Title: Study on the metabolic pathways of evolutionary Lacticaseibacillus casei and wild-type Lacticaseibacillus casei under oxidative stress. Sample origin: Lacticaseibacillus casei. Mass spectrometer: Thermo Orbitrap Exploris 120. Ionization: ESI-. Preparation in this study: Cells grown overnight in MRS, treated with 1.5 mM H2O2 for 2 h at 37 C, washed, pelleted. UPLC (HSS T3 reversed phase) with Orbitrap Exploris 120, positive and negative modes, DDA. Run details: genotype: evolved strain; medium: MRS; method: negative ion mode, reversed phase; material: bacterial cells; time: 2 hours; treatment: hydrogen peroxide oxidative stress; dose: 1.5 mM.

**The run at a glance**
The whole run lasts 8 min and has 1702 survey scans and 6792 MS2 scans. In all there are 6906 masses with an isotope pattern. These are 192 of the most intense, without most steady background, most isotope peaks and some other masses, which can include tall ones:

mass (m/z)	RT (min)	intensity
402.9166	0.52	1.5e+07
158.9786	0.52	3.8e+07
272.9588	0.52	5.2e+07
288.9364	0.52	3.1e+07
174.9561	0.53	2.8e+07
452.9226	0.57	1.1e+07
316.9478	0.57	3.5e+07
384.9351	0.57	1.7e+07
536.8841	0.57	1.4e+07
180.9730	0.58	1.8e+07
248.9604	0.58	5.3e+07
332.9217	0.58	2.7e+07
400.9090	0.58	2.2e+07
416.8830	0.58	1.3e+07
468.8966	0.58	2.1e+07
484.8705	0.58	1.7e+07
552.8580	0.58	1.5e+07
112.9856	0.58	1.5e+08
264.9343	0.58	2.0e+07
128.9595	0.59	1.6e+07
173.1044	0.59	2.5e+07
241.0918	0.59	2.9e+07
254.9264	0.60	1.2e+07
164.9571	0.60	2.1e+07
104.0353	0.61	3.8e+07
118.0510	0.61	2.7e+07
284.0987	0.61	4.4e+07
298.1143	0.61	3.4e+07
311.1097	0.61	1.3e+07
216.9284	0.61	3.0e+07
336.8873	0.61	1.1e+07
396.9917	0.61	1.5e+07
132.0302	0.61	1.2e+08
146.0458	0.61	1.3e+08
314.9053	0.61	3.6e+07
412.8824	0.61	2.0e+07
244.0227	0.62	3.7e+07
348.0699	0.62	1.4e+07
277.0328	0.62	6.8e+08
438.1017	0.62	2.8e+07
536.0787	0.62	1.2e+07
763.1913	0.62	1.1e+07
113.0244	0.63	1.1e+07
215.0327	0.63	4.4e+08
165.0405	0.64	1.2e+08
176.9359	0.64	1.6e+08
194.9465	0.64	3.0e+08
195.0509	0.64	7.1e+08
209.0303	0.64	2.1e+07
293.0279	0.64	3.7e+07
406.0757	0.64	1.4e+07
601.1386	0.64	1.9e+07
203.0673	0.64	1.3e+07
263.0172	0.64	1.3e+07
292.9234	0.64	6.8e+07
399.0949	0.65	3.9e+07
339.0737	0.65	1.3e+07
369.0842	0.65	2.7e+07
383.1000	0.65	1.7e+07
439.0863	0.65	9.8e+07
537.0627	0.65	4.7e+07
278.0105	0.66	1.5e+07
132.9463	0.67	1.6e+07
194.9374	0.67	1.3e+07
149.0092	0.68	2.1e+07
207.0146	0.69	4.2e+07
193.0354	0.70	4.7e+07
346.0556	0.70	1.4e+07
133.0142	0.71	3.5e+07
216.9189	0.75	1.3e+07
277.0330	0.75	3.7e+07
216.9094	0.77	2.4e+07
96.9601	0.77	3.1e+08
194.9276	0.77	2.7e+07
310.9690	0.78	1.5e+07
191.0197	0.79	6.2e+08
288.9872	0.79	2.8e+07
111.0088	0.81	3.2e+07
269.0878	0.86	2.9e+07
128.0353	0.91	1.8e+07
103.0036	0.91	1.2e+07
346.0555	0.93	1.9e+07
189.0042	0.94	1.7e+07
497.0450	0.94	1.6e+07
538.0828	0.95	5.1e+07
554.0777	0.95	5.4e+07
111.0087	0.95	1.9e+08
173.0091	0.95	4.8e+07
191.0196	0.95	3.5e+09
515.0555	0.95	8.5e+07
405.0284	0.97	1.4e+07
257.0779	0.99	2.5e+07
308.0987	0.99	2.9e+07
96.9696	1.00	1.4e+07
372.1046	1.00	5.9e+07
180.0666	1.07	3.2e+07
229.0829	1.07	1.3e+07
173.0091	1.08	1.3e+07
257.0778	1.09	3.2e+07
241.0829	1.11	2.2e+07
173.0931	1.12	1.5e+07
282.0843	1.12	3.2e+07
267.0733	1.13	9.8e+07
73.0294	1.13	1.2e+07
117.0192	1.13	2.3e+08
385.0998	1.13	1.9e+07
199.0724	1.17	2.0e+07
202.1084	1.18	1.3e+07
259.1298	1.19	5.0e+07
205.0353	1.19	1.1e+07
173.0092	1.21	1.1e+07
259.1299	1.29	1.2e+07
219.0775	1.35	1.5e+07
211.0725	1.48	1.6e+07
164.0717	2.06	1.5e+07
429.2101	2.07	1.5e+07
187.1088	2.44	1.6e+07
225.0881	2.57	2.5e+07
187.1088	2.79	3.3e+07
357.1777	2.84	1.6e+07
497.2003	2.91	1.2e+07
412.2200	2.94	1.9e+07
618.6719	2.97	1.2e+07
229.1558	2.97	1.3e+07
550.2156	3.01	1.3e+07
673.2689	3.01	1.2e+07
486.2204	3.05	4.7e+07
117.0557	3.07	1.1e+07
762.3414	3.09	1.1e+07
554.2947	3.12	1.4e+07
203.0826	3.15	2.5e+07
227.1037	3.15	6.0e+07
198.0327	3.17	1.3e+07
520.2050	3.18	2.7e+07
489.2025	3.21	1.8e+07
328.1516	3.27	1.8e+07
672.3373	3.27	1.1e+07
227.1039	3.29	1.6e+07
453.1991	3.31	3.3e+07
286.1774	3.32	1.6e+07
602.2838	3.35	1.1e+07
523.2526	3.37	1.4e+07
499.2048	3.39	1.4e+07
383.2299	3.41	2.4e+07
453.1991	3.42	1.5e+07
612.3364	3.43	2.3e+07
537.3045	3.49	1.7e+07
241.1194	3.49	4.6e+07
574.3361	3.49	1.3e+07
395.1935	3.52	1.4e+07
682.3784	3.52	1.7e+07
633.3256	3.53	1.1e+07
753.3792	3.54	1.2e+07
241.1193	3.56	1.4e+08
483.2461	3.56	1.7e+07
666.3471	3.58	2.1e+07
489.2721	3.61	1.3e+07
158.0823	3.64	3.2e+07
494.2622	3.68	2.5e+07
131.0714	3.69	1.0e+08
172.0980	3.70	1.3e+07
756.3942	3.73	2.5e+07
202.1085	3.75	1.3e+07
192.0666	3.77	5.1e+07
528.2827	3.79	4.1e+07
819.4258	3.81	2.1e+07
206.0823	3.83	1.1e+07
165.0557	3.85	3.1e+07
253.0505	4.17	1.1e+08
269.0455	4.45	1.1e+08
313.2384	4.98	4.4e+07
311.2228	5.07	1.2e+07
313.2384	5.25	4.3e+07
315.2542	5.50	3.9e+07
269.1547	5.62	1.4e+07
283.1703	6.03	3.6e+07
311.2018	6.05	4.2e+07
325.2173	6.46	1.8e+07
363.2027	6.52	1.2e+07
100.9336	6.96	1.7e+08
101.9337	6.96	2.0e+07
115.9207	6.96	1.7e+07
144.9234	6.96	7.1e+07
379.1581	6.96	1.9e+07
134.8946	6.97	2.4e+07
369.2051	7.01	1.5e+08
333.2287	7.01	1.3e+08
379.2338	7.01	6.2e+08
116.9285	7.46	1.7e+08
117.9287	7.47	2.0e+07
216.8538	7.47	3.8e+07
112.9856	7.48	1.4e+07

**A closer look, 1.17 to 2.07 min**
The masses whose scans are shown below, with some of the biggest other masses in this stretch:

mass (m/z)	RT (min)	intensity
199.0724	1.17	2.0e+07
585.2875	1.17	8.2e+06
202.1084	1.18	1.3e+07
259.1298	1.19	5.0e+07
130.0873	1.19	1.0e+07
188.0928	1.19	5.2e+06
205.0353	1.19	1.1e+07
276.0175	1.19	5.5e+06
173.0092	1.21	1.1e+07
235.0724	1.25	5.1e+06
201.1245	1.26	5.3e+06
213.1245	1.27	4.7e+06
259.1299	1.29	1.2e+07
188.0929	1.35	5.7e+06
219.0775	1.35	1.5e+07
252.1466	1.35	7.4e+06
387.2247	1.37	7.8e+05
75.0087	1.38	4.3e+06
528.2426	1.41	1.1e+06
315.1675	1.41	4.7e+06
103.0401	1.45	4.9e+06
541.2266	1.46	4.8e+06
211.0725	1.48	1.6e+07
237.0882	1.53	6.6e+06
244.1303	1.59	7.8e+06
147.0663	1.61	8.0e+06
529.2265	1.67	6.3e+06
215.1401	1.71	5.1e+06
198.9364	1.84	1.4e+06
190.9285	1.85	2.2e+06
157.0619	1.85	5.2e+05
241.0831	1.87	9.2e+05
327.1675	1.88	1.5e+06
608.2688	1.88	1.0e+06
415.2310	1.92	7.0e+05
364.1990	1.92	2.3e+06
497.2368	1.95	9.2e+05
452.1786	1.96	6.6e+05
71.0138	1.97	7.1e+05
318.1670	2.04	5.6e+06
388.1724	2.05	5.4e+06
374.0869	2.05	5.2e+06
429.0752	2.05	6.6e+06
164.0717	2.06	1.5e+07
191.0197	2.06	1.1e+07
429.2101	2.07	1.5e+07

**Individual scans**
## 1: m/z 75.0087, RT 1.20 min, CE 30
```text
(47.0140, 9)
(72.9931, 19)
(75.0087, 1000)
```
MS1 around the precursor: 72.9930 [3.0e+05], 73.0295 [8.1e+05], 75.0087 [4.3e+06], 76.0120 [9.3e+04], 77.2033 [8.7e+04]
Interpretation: Composition C2H3O3-; not identified further. Possibly formed in the source.

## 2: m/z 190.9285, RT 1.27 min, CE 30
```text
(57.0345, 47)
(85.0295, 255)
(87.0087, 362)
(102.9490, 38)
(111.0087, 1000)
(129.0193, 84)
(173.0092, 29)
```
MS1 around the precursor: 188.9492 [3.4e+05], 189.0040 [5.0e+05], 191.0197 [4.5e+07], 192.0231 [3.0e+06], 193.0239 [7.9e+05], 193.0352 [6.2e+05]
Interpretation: No annotation. The spectrum may be mixed.

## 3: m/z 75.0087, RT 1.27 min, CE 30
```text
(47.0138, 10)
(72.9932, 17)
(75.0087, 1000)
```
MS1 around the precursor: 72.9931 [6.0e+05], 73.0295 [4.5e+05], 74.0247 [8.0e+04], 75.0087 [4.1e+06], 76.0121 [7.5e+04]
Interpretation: Composition C2H3O3-; not identified further. Possibly formed in the source.

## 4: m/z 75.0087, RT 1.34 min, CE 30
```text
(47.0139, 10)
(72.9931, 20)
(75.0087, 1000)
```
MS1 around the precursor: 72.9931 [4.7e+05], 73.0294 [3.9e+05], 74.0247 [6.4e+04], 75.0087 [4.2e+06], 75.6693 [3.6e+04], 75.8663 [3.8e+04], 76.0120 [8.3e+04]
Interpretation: Composition C2H3O3-; not identified further. Possibly formed in the source.

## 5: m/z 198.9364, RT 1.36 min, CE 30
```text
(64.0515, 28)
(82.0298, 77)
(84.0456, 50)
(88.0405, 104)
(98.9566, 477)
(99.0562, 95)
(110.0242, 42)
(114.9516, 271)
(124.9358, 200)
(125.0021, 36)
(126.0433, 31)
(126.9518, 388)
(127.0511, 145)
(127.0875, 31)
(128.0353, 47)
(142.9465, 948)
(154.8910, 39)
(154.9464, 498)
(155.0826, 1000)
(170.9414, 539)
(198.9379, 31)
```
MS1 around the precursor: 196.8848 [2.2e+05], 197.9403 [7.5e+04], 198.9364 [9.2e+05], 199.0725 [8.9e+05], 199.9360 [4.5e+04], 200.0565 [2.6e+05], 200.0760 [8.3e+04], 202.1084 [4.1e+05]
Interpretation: Likely inorganic or metal-containing ion. This scan alone may not settle the call. The spectrum may be mixed.

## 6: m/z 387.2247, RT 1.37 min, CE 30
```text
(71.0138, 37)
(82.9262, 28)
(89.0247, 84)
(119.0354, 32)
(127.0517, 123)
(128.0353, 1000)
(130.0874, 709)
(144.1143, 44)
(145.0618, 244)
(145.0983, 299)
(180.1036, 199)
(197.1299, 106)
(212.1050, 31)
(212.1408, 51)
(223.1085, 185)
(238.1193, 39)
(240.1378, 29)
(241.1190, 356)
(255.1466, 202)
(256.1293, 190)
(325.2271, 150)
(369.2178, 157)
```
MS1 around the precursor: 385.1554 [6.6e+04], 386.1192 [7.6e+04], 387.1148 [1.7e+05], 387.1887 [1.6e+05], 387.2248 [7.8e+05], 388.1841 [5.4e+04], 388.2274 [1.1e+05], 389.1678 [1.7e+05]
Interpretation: Composition C17H31N4O6-; not identified further.
Peaks: 256.1293 C11H18N3O4- | 255.1466 C11H19N4O3- | 241.1190 C11H17N2O4- | 223.1085 C11H15N2O3- | 212.1408 C10H18N3O2- | 197.1299 C10H17N2O2- | 180.1036 C10H14NO2- | 145.0983 C6H13N2O2- | 145.0618 C5H9N2O3- | 144.1143 C6H14N3O- | 130.0874 C6H12NO2- | 128.0353 C5H6NO3- | 127.0517 C5H7N2O2- | 89.0247 C3H5O3-

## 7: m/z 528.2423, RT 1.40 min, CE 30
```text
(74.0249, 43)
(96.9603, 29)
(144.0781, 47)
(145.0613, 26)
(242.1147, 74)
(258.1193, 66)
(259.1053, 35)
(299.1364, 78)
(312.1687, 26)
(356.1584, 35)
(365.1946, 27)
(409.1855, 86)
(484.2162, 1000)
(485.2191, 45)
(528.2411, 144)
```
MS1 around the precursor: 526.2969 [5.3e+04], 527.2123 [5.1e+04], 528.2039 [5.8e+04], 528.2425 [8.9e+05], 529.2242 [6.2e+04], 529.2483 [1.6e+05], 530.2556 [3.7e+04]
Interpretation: C21H34N7O9-; most likely C21H35N7O9 as [M-H]-. No structure assigned.
Peaks: 528.2411 C21H34N7O9- precursor | 484.2162 C19H30N7O8- | 299.1364 C12H19N4O5- | 258.1193 C8H20NO8- | 242.1147 C10H16N3O4- | 144.0781 C5H10N3O2- | 74.0249 C2H4NO2-

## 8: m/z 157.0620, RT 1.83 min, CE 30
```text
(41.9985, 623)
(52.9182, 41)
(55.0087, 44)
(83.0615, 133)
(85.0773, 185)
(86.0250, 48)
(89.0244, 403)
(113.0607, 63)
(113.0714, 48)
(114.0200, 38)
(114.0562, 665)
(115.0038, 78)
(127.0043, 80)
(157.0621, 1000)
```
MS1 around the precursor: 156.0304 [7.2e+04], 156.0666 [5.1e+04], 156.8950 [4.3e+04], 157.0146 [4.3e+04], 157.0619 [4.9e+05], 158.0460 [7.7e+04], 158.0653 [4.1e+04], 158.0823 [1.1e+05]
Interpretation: C6H9N2O3-; most likely C6H10N2O3 as [M-H]-. No structure assigned.
Possible structures for C6H10N2O3 [M-H]- (probability): 6-methyl-2-oxo-1,3-diazinane-4-carboxylic acid, CC1CC(C(=O)O)NC(=O)N1 0.16 | 2-oxo-1,3-diazepane-4-carboxylic acid, O=C1NCCCC(C(=O)O)N1 0.12 | NCCCC1NC(=O)OC1=O (in silico) 0.04 | none of these 0.68
Peaks: 157.0621 C6H9N2O3- precursor | 114.0562 C5H8NO2- | 114.0200 C4H4NO3- | 113.0714 C5H9N2O- | 89.0244 C3H5O3- | 86.0250 C3H4NO2- | 85.0773 C4H9N2- | 83.0615 C4H7N2- | 41.9985 CNO-

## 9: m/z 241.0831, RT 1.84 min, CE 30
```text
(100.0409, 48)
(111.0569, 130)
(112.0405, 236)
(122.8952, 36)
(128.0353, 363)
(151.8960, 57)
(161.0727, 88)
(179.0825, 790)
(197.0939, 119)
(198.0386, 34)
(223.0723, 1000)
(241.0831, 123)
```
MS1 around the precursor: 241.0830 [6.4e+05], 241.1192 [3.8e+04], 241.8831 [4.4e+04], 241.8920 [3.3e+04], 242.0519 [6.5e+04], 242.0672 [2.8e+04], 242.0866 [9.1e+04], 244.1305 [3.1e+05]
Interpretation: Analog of Val-Glu (CC(C)C(N)C(=O)NC(CCC(=O)O)C(=O)O); mass difference -4.0313, -H4. So [M-H]- of C10H14N2O5. The scaffold is a hypothesis.
Peaks: 241.0831 C10H13N2O5- precursor | 223.0723 C10H11N2O4- | 197.0939 C9H13N2O3- | 179.0825 C9H11N2O2- | 161.0727 C9H9N2O- | 128.0353 C5H6NO3- | 112.0405 C5H6NO2- | 111.0569 C5H7N2O- | 100.0409 C4H6NO2-

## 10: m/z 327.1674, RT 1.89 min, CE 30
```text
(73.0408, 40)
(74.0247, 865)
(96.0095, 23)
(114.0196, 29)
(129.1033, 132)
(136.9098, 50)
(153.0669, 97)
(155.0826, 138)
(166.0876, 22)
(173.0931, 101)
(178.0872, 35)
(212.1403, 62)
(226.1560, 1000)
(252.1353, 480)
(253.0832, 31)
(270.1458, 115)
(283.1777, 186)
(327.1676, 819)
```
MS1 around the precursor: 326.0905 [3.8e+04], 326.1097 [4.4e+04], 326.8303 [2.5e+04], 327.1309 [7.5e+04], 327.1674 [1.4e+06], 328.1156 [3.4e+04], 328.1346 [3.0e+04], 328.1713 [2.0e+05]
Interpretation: Composition C14H23N4O5-; not identified further.
Peaks: 327.1676 C14H23N4O5- precursor | 283.1777 C13H23N4O3- | 270.1458 C12H20N3O4- | 252.1353 C12H18N3O3- | 226.1560 C11H20N3O2- | 212.1403 C10H18N3O2- | 173.0931 C7H13N2O3- | 155.0826 C7H11N2O2- | 153.0669 C7H9N2O2- | 129.1033 C6H13N2O- | 74.0247 C2H4NO2-

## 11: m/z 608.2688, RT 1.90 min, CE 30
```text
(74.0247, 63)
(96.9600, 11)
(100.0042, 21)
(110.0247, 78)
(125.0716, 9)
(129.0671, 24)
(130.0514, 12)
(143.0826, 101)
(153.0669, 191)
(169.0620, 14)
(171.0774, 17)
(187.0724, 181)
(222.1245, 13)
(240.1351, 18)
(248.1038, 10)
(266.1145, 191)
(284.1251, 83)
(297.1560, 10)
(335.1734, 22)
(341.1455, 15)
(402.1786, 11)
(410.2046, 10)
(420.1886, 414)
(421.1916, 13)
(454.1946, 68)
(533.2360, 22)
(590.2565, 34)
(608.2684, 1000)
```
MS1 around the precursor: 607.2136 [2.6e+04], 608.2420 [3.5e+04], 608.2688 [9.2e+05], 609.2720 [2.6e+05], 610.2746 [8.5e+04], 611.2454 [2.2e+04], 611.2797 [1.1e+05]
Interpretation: Composition C26H38N7O10-; not identified further.
Peaks: 608.2684 C26H38N7O10- precursor | 590.2565 C26H36N7O9- | 533.2360 C24H33N6O8- | 454.1946 C19H28N5O8- | 284.1251 C12H18N3O5- | 266.1145 C12H16N3O4- | 240.1351 C11H18N3O3- | 187.0724 C7H11N2O4- | 171.0774 C7H11N2O3- | 153.0669 C7H9N2O2- | 143.0826 C6H11N2O2- | 129.0671 C5H9N2O2- | 110.0247 C5H4NO2- | 100.0042 C3H2NO3- | 74.0247 C2H4NO2-

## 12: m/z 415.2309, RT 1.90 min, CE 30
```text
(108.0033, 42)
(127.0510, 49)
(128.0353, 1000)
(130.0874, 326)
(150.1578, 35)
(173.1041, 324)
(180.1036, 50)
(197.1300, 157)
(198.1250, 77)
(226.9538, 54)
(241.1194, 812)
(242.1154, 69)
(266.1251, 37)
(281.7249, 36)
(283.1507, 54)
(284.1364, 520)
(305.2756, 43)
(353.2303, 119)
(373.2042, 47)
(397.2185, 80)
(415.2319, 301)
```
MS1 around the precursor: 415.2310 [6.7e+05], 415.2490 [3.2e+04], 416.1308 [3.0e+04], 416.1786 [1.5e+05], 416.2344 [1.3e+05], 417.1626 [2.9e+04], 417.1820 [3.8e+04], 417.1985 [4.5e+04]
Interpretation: Composition C17H31N6O6-; not identified further.
Peaks: 415.2319 C17H31N6O6- precursor | 353.2303 C16H29N6O3- | 284.1364 C11H18N5O4- | 242.1154 C10H16N3O4- | 241.1194 C11H17N2O4- | 198.1250 C9H16N3O2- | 197.1300 C10H17N2O2- | 180.1036 C10H14NO2- | 173.1041 C6H13N4O2- | 130.0874 C6H12NO2- | 128.0353 C5H6NO3- | 127.0510 C5H7N2O2-

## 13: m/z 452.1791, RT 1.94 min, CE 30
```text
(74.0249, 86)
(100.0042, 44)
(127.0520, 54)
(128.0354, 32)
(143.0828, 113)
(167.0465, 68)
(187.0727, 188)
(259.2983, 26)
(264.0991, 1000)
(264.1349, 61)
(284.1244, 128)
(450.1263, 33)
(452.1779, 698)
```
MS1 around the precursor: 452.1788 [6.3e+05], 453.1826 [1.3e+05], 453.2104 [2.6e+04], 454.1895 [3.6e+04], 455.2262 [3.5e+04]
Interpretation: C19H26N5O8-; most likely C19H27N5O8 as [M-H]-. No structure assigned. Class: Polypeptides.
Possible structures for C19H27N5O8 [M-H]- (probability): O=C(O)CNC(=O)C1CC(O)CN1C(=O)C1CCCN1C(=O)CNC(=O)C1CCC(=O)N1 (in silico) 0.19 | none of these 0.81
Peaks: 452.1779 C19H26N5O8- precursor | 284.1244 C12H18N3O5- | 264.1349 C13H18N3O3- | 264.0991 C12H14N3O4- | 187.0727 C7H11N2O4- | 167.0465 C7H7N2O3- | 143.0828 C6H11N2O2- | 127.0520 C5H7N2O2- | 100.0042 C3H2NO3- | 74.0249 C2H4NO2-

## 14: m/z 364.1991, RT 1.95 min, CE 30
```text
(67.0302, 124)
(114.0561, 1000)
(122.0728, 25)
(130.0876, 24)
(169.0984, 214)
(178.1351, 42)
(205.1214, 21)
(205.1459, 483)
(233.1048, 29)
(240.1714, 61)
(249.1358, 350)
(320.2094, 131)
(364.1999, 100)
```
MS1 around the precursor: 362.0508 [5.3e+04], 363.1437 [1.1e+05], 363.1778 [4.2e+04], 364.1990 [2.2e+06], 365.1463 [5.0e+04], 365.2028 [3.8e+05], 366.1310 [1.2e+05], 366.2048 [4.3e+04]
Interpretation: Composition C17H26N5O4-; not identified further.
Peaks: 364.1999 C17H26N5O4- precursor | 320.2094 C16H26N5O2- | 249.1358 C12H17N4O2- | 240.1714 C12H22N3O2- | 205.1459 C11H17N4- | 178.1351 C10H16N3- | 169.0984 C8H13N2O2- | 114.0561 C5H8NO2- | 67.0302 C3H3N2-

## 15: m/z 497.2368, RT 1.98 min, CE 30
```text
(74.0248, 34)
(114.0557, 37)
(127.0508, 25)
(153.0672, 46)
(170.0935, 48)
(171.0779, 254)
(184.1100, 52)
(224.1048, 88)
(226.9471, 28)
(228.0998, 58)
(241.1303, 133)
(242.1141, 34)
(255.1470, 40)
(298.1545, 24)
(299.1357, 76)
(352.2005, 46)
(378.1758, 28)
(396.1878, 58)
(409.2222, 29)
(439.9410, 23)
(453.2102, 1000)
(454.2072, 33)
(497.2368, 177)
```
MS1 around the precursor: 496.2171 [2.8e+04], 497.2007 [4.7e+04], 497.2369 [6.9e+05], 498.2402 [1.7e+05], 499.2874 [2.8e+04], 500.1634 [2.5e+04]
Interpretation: C21H33N6O8-; most likely C21H34N6O8 as [M-H]-. No structure assigned. Class: Polypeptides.
Peaks: 497.2368 C21H33N6O8- precursor | 453.2102 C19H29N6O7- | 396.1878 C17H26N5O6- | 299.1357 C12H19N4O5- | 255.1470 C11H19N4O3- | 241.1303 C10H17N4O3- | 228.0998 C9H14N3O4- | 224.1048 C10H14N3O3- | 184.1100 C8H14N3O2- | 171.0779 C7H11N2O3- | 170.0935 C7H12N3O2- | 153.0672 C7H9N2O2-

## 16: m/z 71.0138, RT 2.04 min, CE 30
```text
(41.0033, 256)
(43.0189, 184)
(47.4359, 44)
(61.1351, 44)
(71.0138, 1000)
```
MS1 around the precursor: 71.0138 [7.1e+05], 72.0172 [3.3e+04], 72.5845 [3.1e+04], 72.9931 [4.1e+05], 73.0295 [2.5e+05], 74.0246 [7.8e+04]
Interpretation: Tentatively Acrylic acid, C=CC(=O)O (C3H4O2, [M-H]-).
Possible structures for C3H4O2 [M-H]- (probability): Acrylic acid, C=CC(=O)O 0.59 | none of these 0.41
Peaks: 71.0138 C3H3O2- precursor | 43.0189 C2H3O- | 41.0033 C2HO-

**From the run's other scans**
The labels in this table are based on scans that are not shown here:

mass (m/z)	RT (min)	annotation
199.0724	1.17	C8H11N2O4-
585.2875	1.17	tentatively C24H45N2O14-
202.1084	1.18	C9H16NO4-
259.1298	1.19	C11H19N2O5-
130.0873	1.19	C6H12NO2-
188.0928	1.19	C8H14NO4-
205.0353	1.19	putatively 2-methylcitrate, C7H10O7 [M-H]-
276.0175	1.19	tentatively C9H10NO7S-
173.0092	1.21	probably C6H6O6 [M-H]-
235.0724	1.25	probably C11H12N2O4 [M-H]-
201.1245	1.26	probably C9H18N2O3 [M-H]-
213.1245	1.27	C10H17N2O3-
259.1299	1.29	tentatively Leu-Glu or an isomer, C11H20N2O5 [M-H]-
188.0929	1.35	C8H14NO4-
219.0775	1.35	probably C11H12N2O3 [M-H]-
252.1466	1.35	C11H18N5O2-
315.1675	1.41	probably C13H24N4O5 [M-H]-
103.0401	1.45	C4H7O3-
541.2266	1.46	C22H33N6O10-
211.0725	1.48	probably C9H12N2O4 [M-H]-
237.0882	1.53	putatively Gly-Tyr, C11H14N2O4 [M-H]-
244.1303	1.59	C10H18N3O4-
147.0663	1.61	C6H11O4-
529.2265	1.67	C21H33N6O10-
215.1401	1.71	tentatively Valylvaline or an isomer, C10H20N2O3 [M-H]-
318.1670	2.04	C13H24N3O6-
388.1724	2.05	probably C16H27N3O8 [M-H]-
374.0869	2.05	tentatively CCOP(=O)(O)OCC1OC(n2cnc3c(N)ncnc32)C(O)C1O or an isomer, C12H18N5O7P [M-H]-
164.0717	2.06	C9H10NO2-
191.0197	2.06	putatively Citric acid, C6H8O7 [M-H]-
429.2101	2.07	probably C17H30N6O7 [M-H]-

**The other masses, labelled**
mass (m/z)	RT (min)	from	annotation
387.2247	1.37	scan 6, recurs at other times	C17H31N4O6- (perhaps background, or a peak's tail)
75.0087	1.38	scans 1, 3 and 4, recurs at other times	probably C2H3O3- (perhaps background, or a peak's tail)
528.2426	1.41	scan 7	probably C21H35N7O9 [M-H]-
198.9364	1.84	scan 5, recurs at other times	probably an inorganic or metal-containing ion (perhaps background, or a peak's tail)
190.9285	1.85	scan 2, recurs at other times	no label (perhaps background, or a peak's tail)
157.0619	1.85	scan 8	probably C6H10N2O3 [M-H]-
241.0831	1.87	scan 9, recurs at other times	probably C10H14N2O5 [M-H]- (perhaps background, or a peak's tail)
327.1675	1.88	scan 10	C14H23N4O5-
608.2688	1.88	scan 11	C26H38N7O10-
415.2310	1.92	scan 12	C17H31N6O6-
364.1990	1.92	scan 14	C17H26N5O4-
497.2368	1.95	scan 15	probably C21H34N6O8 [M-H]-
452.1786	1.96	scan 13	probably C19H27N5O8 [M-H]-
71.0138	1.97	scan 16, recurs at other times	tentatively Acrylic acid, C3H4O2 [M-H]- (perhaps background, or a peak's tail)
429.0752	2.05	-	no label